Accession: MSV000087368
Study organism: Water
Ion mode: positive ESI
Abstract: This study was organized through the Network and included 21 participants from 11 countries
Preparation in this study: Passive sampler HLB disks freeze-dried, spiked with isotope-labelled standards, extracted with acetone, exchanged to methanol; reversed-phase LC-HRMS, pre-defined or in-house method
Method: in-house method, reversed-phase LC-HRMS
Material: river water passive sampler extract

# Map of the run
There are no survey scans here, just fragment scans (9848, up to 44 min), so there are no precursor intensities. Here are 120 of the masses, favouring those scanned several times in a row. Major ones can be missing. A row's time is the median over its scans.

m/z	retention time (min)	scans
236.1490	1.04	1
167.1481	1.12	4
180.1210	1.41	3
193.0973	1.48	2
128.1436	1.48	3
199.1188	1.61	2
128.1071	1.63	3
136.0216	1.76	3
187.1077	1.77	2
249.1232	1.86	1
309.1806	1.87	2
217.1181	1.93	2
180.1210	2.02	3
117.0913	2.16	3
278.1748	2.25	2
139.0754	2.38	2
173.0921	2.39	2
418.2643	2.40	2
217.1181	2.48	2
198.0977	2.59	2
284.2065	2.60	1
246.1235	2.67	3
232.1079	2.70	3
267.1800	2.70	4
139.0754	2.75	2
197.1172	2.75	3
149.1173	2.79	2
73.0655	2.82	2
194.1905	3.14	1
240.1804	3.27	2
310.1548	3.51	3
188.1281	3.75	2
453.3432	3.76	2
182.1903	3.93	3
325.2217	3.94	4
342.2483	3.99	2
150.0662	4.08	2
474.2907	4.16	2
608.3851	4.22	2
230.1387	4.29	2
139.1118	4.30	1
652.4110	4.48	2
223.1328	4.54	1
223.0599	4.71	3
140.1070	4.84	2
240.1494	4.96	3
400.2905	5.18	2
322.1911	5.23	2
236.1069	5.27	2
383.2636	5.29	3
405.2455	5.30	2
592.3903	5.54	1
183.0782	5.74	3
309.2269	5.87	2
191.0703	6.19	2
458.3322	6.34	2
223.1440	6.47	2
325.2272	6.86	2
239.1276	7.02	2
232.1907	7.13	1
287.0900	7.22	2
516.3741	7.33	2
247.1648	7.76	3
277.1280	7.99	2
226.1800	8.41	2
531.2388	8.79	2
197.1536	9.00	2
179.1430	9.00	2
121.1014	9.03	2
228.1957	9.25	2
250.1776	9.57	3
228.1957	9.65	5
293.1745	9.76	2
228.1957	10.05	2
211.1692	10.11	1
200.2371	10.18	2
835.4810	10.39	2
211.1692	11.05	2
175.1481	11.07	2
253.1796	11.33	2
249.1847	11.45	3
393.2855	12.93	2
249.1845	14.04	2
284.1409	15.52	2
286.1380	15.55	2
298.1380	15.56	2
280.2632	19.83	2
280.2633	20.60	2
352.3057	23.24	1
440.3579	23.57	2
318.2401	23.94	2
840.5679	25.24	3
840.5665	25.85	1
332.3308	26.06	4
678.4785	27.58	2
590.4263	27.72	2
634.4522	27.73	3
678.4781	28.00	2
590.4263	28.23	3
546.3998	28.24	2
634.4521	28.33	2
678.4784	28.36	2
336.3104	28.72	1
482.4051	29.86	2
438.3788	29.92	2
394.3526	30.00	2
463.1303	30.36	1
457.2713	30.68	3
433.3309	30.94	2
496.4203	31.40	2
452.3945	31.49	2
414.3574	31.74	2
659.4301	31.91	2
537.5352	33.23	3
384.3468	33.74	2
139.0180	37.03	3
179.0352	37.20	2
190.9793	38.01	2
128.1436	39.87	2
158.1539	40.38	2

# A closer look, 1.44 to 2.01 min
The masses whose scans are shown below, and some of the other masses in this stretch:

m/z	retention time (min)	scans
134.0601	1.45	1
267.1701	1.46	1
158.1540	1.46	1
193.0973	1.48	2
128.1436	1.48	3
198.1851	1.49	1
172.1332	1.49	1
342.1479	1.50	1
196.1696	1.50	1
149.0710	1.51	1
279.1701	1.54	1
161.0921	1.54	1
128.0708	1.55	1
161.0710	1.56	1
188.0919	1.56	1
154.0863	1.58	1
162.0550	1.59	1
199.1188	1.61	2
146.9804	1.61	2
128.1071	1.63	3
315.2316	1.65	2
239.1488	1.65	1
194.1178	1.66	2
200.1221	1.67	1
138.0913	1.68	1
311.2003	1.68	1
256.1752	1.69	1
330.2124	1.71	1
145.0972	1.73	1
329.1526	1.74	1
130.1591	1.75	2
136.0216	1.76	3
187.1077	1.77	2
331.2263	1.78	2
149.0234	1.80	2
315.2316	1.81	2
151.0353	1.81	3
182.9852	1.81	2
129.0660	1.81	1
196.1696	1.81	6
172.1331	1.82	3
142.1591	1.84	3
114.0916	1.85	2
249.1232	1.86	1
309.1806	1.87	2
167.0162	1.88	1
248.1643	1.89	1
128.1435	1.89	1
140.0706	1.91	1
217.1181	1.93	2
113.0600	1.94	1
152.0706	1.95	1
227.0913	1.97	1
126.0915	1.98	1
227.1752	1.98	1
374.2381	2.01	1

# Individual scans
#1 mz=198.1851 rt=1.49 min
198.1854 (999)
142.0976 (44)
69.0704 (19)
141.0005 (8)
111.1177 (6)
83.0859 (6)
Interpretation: Composition C12H24NO+; not identified further.

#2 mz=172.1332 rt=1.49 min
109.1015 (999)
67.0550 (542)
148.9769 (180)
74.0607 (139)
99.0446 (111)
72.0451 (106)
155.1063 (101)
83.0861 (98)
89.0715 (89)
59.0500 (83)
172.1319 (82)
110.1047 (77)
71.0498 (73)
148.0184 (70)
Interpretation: Composition C9H18NO2+; not identified further. Confidence 1.00.
Fragment ions: m/z 59.0500 C3H7O+ (loss of C6H11NO); m/z 67.0550 C5H7+ (loss of C4H11NO2); m/z 71.0498 C4H7O+ (loss of C5H11NO); m/z 83.0861 C6H11+ (loss of C3H7NO2); m/z 99.0446 C5H7O2+ (loss of C4H11N); m/z 109.1015 C8H13+ (loss of CH5NO2); m/z 155.1063 C9H15O2+ (loss of NH3); m/z 172.1319 C9H18NO2+ precursor

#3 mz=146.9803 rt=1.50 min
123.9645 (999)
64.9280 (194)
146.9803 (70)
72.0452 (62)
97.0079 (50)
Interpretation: Likely inorganic or metal-containing ion. Confidence 0.80.

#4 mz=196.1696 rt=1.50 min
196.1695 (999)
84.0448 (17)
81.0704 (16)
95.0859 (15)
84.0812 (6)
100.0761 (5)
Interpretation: Composition C12H22NO+; not identified further. Confidence 0.99.
Ranked candidates for C12H21NO [M+H]+: N-prop-2-ynylnonanamide, C#CCNC(=O)CCCCCCCC: 0.18; 5-[(E)-oct-1-enyl]pyrrolidin-2-one, CCCCCCC=CC1CCC(=O)N1: 0.06; not listed: 0.76
Fragment ions: m/z 81.0704 C6H9+ (loss of C6H13NO); m/z 84.0448 C4H6NO+ (loss of C8H16); m/z 84.0812 C5H10N+ (loss of C7H12O); m/z 95.0859 C7H11+ (loss of C5H11NO); m/z 100.0761 C5H10NO+ (loss of C7H12); m/z 196.1695 C12H22NO+ precursor

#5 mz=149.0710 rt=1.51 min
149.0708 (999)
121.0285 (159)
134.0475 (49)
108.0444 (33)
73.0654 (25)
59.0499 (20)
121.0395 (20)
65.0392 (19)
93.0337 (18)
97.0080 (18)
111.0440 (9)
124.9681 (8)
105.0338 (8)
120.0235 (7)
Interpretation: Composition C8H9N2O+; not identified further.

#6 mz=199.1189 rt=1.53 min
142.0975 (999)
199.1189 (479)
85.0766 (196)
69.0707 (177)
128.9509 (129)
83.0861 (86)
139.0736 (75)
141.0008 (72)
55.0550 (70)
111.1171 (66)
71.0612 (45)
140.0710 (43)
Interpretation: Tentatively Mebicar, CN1C(=O)N(C)C2C1N(C)C(=O)N2C (C8H14N4O2, [M+H]+). Confidence 0.66. Likely class: Azolidines.
Ranked candidates for C8H14N4O2 [M+H]+: Mebicar, CN1C(=O)N(C)C2C1N(C)C(=O)N2C: 0.66; CN1C(=O)N(C)C2(C)C1NC(=O)N2C: 0.05; CN1C(=O)NC2(C)C1N(C)C(=O)N2C (in silico): 0.03; not listed: 0.26
Fragment ions: m/z 55.0550 C4H7+ (loss of C4H8N4O2); m/z 69.0707 C5H9+ (loss of C3H6N4O2); m/z 71.0612 C3H7N2+ (loss of C5H8N2O2); m/z 83.0861 C6H11+ (loss of C2H4N4O2); m/z 85.0766 C4H9N2+ (loss of C4H6N2O2); m/z 140.0710 C7H10NO2+ (loss of CH5N3); m/z 142.0975 C6H12N3O+ (loss of C2H3NO); m/z 199.1189 C8H15N4O2+ precursor

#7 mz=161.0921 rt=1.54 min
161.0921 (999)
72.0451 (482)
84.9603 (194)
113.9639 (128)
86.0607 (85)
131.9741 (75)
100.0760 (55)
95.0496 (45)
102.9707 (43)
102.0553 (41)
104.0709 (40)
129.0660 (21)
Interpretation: Ion C6H13N2O3+, likely [M+H]+ of C6H12N2O3; structure open. Confidence 0.79.
Ranked candidates for C6H12N2O3 [M+H]+: Aviglycine, NCCOC=CC(N)C(=O)O: 0.38; CC(O)C(=O)NCC(=O)CN (in silico): 0.03; not listed: 0.59
Fragment ions: m/z 72.0451 C3H6NO+ (loss of C3H7NO2); m/z 86.0607 C4H8NO+ (loss of C2H5NO2); m/z 100.0760 C5H10NO+ (loss of CH3NO2); m/z 102.0553 C4H8NO2+ (loss of C2H5NO); m/z 104.0709 C4H10NO2+ (loss of C2H3NO); m/z 129.0660 C5H9N2O2+ (loss of CH4O); m/z 161.0921 C6H13N2O3+ precursor

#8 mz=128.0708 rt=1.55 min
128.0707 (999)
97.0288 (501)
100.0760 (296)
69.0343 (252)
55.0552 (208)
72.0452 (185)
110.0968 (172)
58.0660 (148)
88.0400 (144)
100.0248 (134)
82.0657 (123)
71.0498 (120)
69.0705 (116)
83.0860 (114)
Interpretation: Ion C6H10NO2+, likely [M+H]+ of C6H9NO2; structure open. Confidence 0.76.
Fragment ions: m/z 55.0552 C4H7+ (loss of C2H3NO2); m/z 58.0660 C3H8N+ (loss of C3H2O2); m/z 69.0343 C4H5O+ (loss of C2H5NO); m/z 69.0705 C5H9+ (loss of CHNO2); m/z 71.0498 C4H7O+ (loss of C2H3NO); m/z 72.0452 C3H6NO+ (loss of C3H4O); m/z 82.0657 C5H8N+ (loss of CH2O2); m/z 88.0400 C3H6NO2+ (loss of C3H4); m/z 97.0288 C5H5O2+ (loss of CH5N); m/z 100.0760 C5H10NO+ (loss of CO); m/z 128.0707 C6H10NO2+ precursor

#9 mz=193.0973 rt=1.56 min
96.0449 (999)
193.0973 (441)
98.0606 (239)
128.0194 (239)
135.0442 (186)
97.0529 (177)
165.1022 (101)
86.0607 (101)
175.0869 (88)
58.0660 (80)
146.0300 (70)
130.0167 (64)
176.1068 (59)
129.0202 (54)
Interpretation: Ion formula probably C10H13N2O2+. Confidence 0.80.
Fragment ions: m/z 58.0660 C3H8N+ (loss of C7H5NO2); m/z 86.0607 C4H8NO+ (loss of C6H5NO); m/z 96.0449 C5H6NO+ (loss of C5H7NO); m/z 98.0606 C5H8NO+ (loss of C5H5NO); m/z 135.0442 C8H7O2+ (loss of C2H6N2); m/z 165.1022 C9H13N2O+ (loss of CO); m/z 175.0869 C10H11N2O+ (loss of H2O); m/z 193.0973 C10H13N2O2+ precursor

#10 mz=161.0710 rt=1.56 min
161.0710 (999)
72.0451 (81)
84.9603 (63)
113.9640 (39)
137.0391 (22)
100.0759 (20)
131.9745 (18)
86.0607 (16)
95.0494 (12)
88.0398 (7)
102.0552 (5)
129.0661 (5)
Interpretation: Not annotated.

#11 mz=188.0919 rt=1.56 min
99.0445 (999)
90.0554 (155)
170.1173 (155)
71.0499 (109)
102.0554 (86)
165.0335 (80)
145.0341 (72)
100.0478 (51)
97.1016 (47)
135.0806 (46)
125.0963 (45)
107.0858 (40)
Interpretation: Ion C8H14NO4+, likely [M+H]+ of C8H13NO4; structure open. Confidence 0.84.
Fragment ions: m/z 71.0499 C4H7O+ (loss of C4H7NO3); m/z 90.0554 C3H8NO2+ (loss of C5H6O2); m/z 97.1016 C7H13+ (loss of CHNO4); m/z 99.0445 C5H7O2+ (loss of C3H7NO2); m/z 102.0554 C4H8NO2+ (loss of C4H6O2)

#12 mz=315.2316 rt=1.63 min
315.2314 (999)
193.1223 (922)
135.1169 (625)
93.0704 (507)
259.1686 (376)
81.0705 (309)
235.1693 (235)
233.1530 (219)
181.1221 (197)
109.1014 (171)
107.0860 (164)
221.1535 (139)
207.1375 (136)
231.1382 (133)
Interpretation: Ion C21H31O2+, likely [M+H]+ of C21H30O2; structure open. Confidence 0.95.
Ranked candidates for C21H30O2 [M+H]+: delta9-Tetrahydrocannabinol, CCCCCc1cc(O)c2c(c1)OC(C)(C)C1CCC(C)=CC21: 0.21; Cannabidiol, C=C(C)C1CCC(C)=CC1c1c(O)cc(CCCCC)cc1O: 0.19; Isotetrahydrocannabinol, C=C(C)C1CCC2(C)CC1c1c(O)cc(CCCCC)cc1O2: 0.04; C=C(C)C1CCC=C(C)C1c1c(O)cc(CCCCC)cc1O: 0.04; CC=CC1CCC(C)=CC1c1c(O)cc(CCCCC)cc1O: 0.04; not listed: 0.48
Fragment ions: m/z 81.0705 C6H9+; m/z 93.0704 C7H9+; m/z 107.0860 C8H11+; m/z 109.1014 C8H13+; m/z 135.1169 C10H15+ (loss of C11H16O2); m/z 181.1221 C11H17O2+ (loss of C10H14); m/z 193.1223 C12H17O2+ (loss of C9H14); m/z 207.1375 C13H19O2+ (loss of C8H12); m/z 221.1535 C14H21O2+ (loss of C7H10); m/z 231.1382 C15H19O2+ (loss of C6H12); m/z 233.1530 C15H21O2+ (loss of C6H10); m/z 235.1693 C15H23O2+ (loss of C6H8); m/z 259.1686 C17H23O2+ (loss of C4H8); m/z 315.2314 C21H31O2+ precursor

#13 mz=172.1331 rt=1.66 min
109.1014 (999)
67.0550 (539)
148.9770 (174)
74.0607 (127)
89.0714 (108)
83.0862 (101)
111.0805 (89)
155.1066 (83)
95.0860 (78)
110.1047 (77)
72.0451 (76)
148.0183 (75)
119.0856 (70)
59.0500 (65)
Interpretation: Composition C9H18NO2+; not identified further. Confidence 1.00.
Fragment ions: m/z 59.0500 C3H7O+ (loss of C6H11NO); m/z 67.0550 C5H7+ (loss of C4H11NO2); m/z 83.0862 C6H11+ (loss of C3H7NO2); m/z 95.0860 C7H11+ (loss of C2H7NO2); m/z 109.1014 C8H13+ (loss of CH5NO2); m/z 111.0805 C7H11O+ (loss of C2H7NO); m/z 119.0856 C9H11+ (loss of 2 H2O + NH3); m/z 155.1066 C9H15O2+ (loss of NH3)

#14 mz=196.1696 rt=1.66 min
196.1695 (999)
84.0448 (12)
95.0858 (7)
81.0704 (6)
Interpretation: Composition C12H22NO+; not identified further. Confidence 1.00.
Fragment ions: m/z 81.0704 C6H9+ (loss of C6H13NO); m/z 84.0448 C4H6NO+ (loss of C8H16); m/z 95.0858 C7H11+ (loss of C5H11NO); m/z 196.1695 C12H22NO+ precursor

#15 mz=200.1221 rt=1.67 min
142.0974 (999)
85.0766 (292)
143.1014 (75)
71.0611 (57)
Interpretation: Tentatively Mebicar, CN1C(=O)N(C)C2C1N(C)C(=O)N2C (C8H14N4O2, [M+H]+). Confidence 0.63. Likely class: Azolidines. The selected precursor is its M+1 isotope peak.

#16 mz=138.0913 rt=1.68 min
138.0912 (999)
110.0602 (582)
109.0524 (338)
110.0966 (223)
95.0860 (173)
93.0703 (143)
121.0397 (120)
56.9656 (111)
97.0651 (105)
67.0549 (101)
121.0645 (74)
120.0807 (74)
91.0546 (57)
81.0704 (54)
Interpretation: Composition C8H12NO+; not identified further. Confidence 1.00.
Fragment ions: m/z 67.0549 C5H7+ (loss of C3H5NO); m/z 81.0704 C6H9+ (loss of C2H3NO); m/z 91.0546 C7H7+ (loss of CH5NO); m/z 93.0703 C7H9+ (loss of CH3NO); m/z 95.0860 C7H11+ (loss of HNCO); m/z 97.0651 C6H9O+ (loss of C2H3N); m/z 109.0524 C6H7NO+•; m/z 110.0602 C6H8NO+ (loss of C2H4); m/z 110.0966 C7H12N+ (loss of CO); m/z 120.0807 C8H10N+ (loss of H2O); m/z 121.0645 C8H9O+ (loss of NH3); m/z 138.0912 C8H12NO+ precursor

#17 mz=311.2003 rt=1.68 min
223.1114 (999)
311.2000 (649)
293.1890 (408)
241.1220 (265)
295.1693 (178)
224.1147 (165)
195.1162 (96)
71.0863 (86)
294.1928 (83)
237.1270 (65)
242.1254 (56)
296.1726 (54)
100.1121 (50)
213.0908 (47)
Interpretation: Cannabinol, CCCCCc1cc(O)c2c(c1)OC(C)(C)c1ccc(C)cc1-2 or a close isomer (C21H26O2, [M+H]+). Confidence 0.98. Likely class: Benzopyrans.
Ranked candidates for C21H26O2 [M+H]+: Cannabinol, CCCCCc1cc(O)c2c(c1)OC(C)(C)c1ccc(C)cc1-2: 0.37; Cannabinodiol, C=C(C)c1ccc(C)cc1-c1c(O)cc(CCCCC)cc1O: 0.05; 6,6,10-trimethyl-3-pentylbenzo[c]chromen-1-ol, CCCCCc1cc(O)c2c(c1)OC(C)(C)c1cccc(C)c1-2: 0.04; not listed: 0.54
Fragment ions: m/z 71.0863 C5H11+; m/z 195.1162 C15H15+ (loss of C6H12O2); m/z 213.0908 C14H13O2+ (loss of C7H14); m/z 223.1114 C16H15O+ (loss of C5H12O); m/z 237.1270 C17H17O+ (loss of C4H10O); m/z 241.1220 C16H17O2+ (loss of C5H10); m/z 295.1693 C20H23O2+ (loss of CH4); m/z 311.2000 C21H27O2+ precursor

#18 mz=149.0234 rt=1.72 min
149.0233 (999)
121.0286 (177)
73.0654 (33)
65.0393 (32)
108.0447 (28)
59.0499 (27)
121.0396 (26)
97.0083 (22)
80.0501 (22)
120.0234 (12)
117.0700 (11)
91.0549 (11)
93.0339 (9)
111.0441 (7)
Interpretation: Composition C8H5O3+; not identified further. May be an in-source fragment. Confidence 1.00.
Fragment ions: m/z 65.0393 C5H5+ (loss of C3O3); m/z 93.0339 C6H5O+ (loss of C2O2); m/z 121.0286 C7H5O2+ (loss of CO); m/z 149.0233 C8H5O3+ precursor

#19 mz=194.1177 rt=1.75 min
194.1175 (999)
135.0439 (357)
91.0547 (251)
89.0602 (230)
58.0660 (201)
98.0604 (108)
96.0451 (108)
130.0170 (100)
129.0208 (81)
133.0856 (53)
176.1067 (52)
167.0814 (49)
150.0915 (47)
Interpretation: Composition C11H16NO2+; not identified further. Confidence 0.97.
Fragment ions: m/z 58.0660 C3H8N+ (loss of C8H8O2); m/z 91.0547 C7H7+ (loss of C4H9NO2); m/z 96.0451 C5H6NO+ (loss of C6H10O); m/z 98.0604 C5H8NO+ (loss of C6H8O); m/z 135.0439 C8H7O2+ (loss of C3H9N); m/z 150.0915 C9H12NO+ (loss of C2H4O); m/z 176.1067 C11H14NO+ (loss of H2O); m/z 194.1175 C11H16NO2+ precursor

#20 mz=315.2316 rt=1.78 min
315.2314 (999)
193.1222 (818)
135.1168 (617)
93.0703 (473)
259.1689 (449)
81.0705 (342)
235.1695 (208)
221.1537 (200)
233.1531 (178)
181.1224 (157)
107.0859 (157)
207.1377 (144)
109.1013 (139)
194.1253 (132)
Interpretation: Ion C21H31O2+, likely [M+H]+ of C21H30O2; structure open. Confidence 0.95.
Ranked candidates for C21H30O2 [M+H]+: delta9-Tetrahydrocannabinol, CCCCCc1cc(O)c2c(c1)OC(C)(C)C1CCC(C)=CC21: 0.21; Cannabidiol, C=C(C)C1CCC(C)=CC1c1c(O)cc(CCCCC)cc1O: 0.19; Isotetrahydrocannabinol, C=C(C)C1CCC2(C)CC1c1c(O)cc(CCCCC)cc1O2: 0.04; C=C(C)C1CCC=C(C)C1c1c(O)cc(CCCCC)cc1O: 0.04; CC=CC1CCC(C)=CC1c1c(O)cc(CCCCC)cc1O: 0.04; not listed: 0.48
Fragment ions: m/z 81.0705 C6H9+; m/z 93.0703 C7H9+; m/z 107.0859 C8H11+; m/z 109.1013 C8H13+; m/z 135.1168 C10H15+ (loss of C11H16O2); m/z 181.1224 C11H17O2+ (loss of C10H14); m/z 193.1222 C12H17O2+ (loss of C9H14); m/z 207.1377 C13H19O2+ (loss of C8H12); m/z 221.1537 C14H21O2+ (loss of C7H10); m/z 233.1531 C15H21O2+ (loss of C6H10); m/z 235.1695 C15H23O2+ (loss of C6H8); m/z 259.1689 C17H23O2+ (loss of C4H8); m/z 315.2314 C21H31O2+ precursor

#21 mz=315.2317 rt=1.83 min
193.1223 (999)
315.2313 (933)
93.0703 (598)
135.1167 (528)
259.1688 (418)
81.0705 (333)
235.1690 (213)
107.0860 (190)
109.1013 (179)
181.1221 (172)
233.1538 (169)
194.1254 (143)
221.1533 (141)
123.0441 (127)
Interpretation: Ion C21H31O2+, likely [M+H]+ of C21H30O2; structure open. Confidence 0.95.
Ranked candidates for C21H30O2 [M+H]+: delta9-Tetrahydrocannabinol, CCCCCc1cc(O)c2c(c1)OC(C)(C)C1CCC(C)=CC21: 0.21; Cannabidiol, C=C(C)C1CCC(C)=CC1c1c(O)cc(CCCCC)cc1O: 0.19; Isotetrahydrocannabinol, C=C(C)C1CCC2(C)CC1c1c(O)cc(CCCCC)cc1O2: 0.04; C=C(C)C1CCC=C(C)C1c1c(O)cc(CCCCC)cc1O: 0.04; CC=CC1CCC(C)=CC1c1c(O)cc(CCCCC)cc1O: 0.04; not listed: 0.48
Fragment ions: m/z 81.0705 C6H9+; m/z 93.0703 C7H9+; m/z 107.0860 C8H11+; m/z 109.1013 C8H13+; m/z 123.0441 C7H7O2+ (loss of C14H24); m/z 135.1167 C10H15+ (loss of C11H16O2); m/z 181.1221 C11H17O2+ (loss of C10H14); m/z 193.1223 C12H17O2+ (loss of C9H14); m/z 221.1533 C14H21O2+ (loss of C7H10); m/z 233.1538 C15H21O2+ (loss of C6H10); m/z 235.1690 C15H23O2+ (loss of C6H8); m/z 259.1688 C17H23O2+ (loss of C4H8); m/z 315.2313 C21H31O2+ precursor

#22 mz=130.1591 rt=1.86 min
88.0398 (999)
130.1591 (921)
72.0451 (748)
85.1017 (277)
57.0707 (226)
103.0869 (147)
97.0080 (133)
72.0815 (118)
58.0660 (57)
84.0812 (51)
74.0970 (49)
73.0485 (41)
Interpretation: Ion formula probably C8H20N+. This scan alone may not settle the call.

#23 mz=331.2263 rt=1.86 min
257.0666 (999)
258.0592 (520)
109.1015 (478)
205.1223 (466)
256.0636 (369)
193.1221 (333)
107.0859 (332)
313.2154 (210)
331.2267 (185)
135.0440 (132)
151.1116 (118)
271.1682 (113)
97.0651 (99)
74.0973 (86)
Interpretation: Ion C21H31O3+, likely [M+H]+ of C21H30O3; structure open. Confidence 0.88.
Fragment ions: m/z 97.0651 C6H9O+; m/z 107.0859 C8H11+; m/z 109.1015 C8H13+; m/z 135.0440 C8H7O2+ (loss of C13H24O); m/z 151.1116 C10H15O+ (loss of C11H16O2); m/z 193.1221 C12H17O2+ (loss of C9H14O); m/z 205.1223 C13H17O2+ (loss of C8H14O); m/z 313.2154 C21H29O2+ (loss of H2O); m/z 331.2267 C21H31O3+ precursor

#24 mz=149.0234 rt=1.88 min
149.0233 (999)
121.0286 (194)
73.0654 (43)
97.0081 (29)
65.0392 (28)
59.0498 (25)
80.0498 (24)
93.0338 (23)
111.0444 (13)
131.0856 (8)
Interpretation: Composition C8H5O3+; not identified further. May be an in-source fragment. Confidence 1.00.
Fragment ions: m/z 65.0392 C5H5+ (loss of C3O3); m/z 93.0338 C6H5O+ (loss of C2O2); m/z 121.0286 C7H5O2+ (loss of CO); m/z 149.0233 C8H5O3+ precursor

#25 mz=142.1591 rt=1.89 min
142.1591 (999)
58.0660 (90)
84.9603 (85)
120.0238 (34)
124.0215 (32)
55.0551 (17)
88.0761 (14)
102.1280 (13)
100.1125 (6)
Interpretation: Ion formula probably C9H20N+. This spectrum alone may not be enough to confirm it.

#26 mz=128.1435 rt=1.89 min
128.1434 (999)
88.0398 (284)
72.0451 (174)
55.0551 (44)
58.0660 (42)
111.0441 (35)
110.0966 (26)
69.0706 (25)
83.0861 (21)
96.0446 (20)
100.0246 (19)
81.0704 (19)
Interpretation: Ion formula probably C8H18N+.

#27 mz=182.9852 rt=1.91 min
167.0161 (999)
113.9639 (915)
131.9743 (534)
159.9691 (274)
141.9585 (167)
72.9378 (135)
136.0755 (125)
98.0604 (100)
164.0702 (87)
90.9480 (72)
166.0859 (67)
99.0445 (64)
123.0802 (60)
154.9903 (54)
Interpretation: Likely inorganic or metal-containing ion. This scan alone may not settle the call. Confidence 0.78.

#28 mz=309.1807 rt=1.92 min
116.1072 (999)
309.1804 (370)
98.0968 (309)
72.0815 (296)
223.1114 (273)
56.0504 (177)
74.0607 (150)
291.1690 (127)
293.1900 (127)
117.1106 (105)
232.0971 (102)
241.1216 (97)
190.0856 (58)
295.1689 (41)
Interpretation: [M+H]+ of C16H24N2O4, probably Diacetolol, CC(=O)Nc1ccc(OCC(O)CNC(C)C)c(C(C)=O)c1. Confidence 0.78.
Ranked candidates for C16H24N2O4 [M+H]+: Diacetolol, CC(=O)Nc1ccc(OCC(O)CNC(C)C)c(C(C)=O)c1: 0.78; not listed: 0.22
Fragment ions: m/z 56.0504 C3H6N+; m/z 72.0815 C4H10N+ (*CNC(C)C); m/z 74.0607 C3H8NO+; m/z 98.0968 C6H12N+; m/z 116.1072 C6H14NO+ (*CC(O)CNC(C)C); m/z 190.0856 C11H12NO2+ (loss of C5H13NO2); m/z 232.0971 C13H14NO3+; m/z 309.1804 C16H25N2O4+ precursor

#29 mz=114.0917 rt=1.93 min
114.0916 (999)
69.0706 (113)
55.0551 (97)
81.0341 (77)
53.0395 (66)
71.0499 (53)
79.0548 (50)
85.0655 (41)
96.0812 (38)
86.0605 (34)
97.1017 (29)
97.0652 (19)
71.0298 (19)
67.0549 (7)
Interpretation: Ion C6H12NO+, likely [M+H]+ of C6H11NO; structure open. This scan alone may not settle the call. Confidence 0.75.
Ranked candidates for C6H11NO [M+H]+: Caprolactam, OC1=NCCCCC1: 0.29; 4-(ethylamino)but-3-en-2-one, CCNC=CC(C)=O: 0.03; not listed: 0.68
Fragment ions: m/z 53.0395 C4H5+ (loss of C2H7NO); m/z 55.0551 C4H7+ (loss of C2H5NO); m/z 67.0549 C5H7+ (loss of CH5NO); m/z 69.0706 C5H9+ (loss of CH3NO); m/z 71.0499 C4H7O+ (loss of C2H5N); m/z 79.0548 C6H7+ (loss of H2O + NH3); m/z 85.0655 C5H9O+ (loss of CH3N); m/z 86.0605 C4H8NO+ (loss of C2H4); m/z 96.0812 C6H10N+ (loss of H2O); m/z 97.0652 C6H9O+ (loss of NH3); m/z 114.0916 C6H12NO+ precursor

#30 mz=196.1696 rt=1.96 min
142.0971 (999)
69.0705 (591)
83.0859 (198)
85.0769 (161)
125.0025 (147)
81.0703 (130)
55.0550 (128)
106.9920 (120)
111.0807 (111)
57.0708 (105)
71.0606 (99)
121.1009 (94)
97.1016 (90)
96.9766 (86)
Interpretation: Composition C12H22NO+; not identified further. This scan alone may not settle the call. Much of the strong signal is not assigned to this ion.

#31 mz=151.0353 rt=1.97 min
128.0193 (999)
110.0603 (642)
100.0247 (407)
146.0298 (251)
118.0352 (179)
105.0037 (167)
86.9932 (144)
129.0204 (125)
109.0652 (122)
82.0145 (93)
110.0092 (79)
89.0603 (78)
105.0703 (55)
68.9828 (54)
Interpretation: Probably not a sample metabolite as such: magnesium adduct ion, MgC5H7N2O2+. This scan alone may not settle the call. Confidence 0.77.

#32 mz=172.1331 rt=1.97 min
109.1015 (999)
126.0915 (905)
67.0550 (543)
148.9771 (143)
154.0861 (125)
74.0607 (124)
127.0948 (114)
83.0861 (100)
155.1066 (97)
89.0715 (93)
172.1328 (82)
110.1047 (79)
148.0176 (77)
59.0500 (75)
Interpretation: Composition C9H18NO2+; not identified further. Confidence 1.00.
Fragment ions: m/z 59.0500 C3H7O+ (loss of C6H11NO); m/z 67.0550 C5H7+ (loss of C4H11NO2); m/z 83.0861 C6H11+ (loss of C3H7NO2); m/z 109.1015 C8H13+ (loss of CH5NO2); m/z 155.1066 C9H15O2+ (loss of NH3); m/z 172.1328 C9H18NO2+ precursor

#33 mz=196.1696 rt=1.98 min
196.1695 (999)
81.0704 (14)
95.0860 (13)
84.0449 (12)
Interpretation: Composition C12H22NO+; not identified further. Confidence 1.00.
Fragment ions: m/z 81.0704 C6H9+ (loss of C6H13NO); m/z 84.0449 C4H6NO+ (loss of C8H16); m/z 95.0860 C7H11+ (loss of C5H11NO); m/z 196.1695 C12H22NO+ precursor

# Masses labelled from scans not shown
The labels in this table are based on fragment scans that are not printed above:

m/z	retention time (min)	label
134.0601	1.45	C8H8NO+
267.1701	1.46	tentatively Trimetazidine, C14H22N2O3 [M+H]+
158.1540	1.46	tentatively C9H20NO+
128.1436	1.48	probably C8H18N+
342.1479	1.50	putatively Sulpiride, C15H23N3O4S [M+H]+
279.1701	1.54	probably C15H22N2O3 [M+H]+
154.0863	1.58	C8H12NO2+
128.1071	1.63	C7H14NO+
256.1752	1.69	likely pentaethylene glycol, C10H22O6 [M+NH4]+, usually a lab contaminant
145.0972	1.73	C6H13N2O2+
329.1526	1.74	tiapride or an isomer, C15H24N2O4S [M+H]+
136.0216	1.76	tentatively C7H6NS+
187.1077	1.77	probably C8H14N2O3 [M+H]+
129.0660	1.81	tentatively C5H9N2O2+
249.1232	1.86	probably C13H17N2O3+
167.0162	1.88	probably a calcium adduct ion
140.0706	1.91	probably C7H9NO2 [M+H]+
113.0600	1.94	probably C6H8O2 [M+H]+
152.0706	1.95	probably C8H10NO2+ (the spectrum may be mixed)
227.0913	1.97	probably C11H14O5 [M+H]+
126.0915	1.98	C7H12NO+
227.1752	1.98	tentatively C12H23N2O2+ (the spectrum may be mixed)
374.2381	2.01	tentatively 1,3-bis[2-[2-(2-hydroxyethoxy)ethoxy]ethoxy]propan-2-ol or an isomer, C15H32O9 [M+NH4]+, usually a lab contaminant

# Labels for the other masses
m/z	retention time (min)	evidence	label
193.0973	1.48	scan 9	tentatively C10H13N2O2+
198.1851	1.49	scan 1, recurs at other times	probably C12H24NO+ (perhaps background, or a peak's tail)
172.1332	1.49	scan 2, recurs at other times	C9H18NO2+ (perhaps background, or a peak's tail)
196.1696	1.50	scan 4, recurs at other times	C12H22NO+ (perhaps background, or a peak's tail)
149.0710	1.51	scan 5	probably C8H9N2O+
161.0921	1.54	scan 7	probably C6H12N2O3 [M+H]+
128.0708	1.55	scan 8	probably C6H9NO2 [M+H]+
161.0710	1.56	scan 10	unknown
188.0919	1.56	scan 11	probably C8H13NO4 [M+H]+
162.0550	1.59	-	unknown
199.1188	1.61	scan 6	tentatively Mebicar, C8H14N4O2 [M+H]+
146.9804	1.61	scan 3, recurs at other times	probably an inorganic or metal-containing ion (perhaps background, or a peak's tail)
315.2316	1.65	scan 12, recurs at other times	probably C21H30O2 [M+H]+ (perhaps background, or a peak's tail)
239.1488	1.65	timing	probably [M+H]+ of the molecule that gives 256.1752 (likely pentaethylene glycol), usually a lab contaminant
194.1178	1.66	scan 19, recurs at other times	C11H16NO2+ (perhaps background, or a peak's tail)
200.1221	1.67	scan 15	perhaps an isotope peak of C8H15N4O2+
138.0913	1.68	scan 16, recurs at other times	C8H12NO+ (perhaps background, or a peak's tail)
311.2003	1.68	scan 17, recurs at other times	Cannabinol or an isomer, C21H26O2 [M+H]+ (perhaps background, or a peak's tail)
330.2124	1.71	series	likely an ethoxylated polymer, one of a series 44.026 Da apart in neutral mass
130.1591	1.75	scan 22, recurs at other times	tentatively C8H20N+ (perhaps background, or a peak's tail)
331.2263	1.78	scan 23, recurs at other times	probably C21H30O3 [M+H]+ (perhaps background, or a peak's tail)
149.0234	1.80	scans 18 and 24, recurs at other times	C8H5O3+ (perhaps background, or a peak's tail)
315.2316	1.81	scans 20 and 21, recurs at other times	probably C21H30O2 [M+H]+ (perhaps background, or a peak's tail)
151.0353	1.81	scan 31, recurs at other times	probably a magnesium adduct ion (perhaps background, or a peak's tail)
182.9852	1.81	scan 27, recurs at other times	probably an inorganic or metal-containing ion (perhaps background, or a peak's tail)
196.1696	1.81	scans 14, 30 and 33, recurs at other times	C12H22NO+ (perhaps background, or a peak's tail)
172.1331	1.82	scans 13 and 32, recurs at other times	C9H18NO2+ (perhaps background, or a peak's tail)
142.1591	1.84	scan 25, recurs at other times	tentatively C9H20N+ (perhaps background, or a peak's tail)
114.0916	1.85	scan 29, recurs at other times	probably C6H11NO [M+H]+ (perhaps background, or a peak's tail)
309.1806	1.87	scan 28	likely Diacetolol, C16H24N2O4 [M+H]+
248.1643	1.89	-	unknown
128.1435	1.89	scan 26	tentatively C8H18N+
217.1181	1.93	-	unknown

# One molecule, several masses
- At 1.69 min, 2 masses probably come from one molecule, likely pentaethylene glycol (C10H22O6), usually a lab contaminant: 256.1752 [M+NH4]+ and 239.1488 [M+H]+.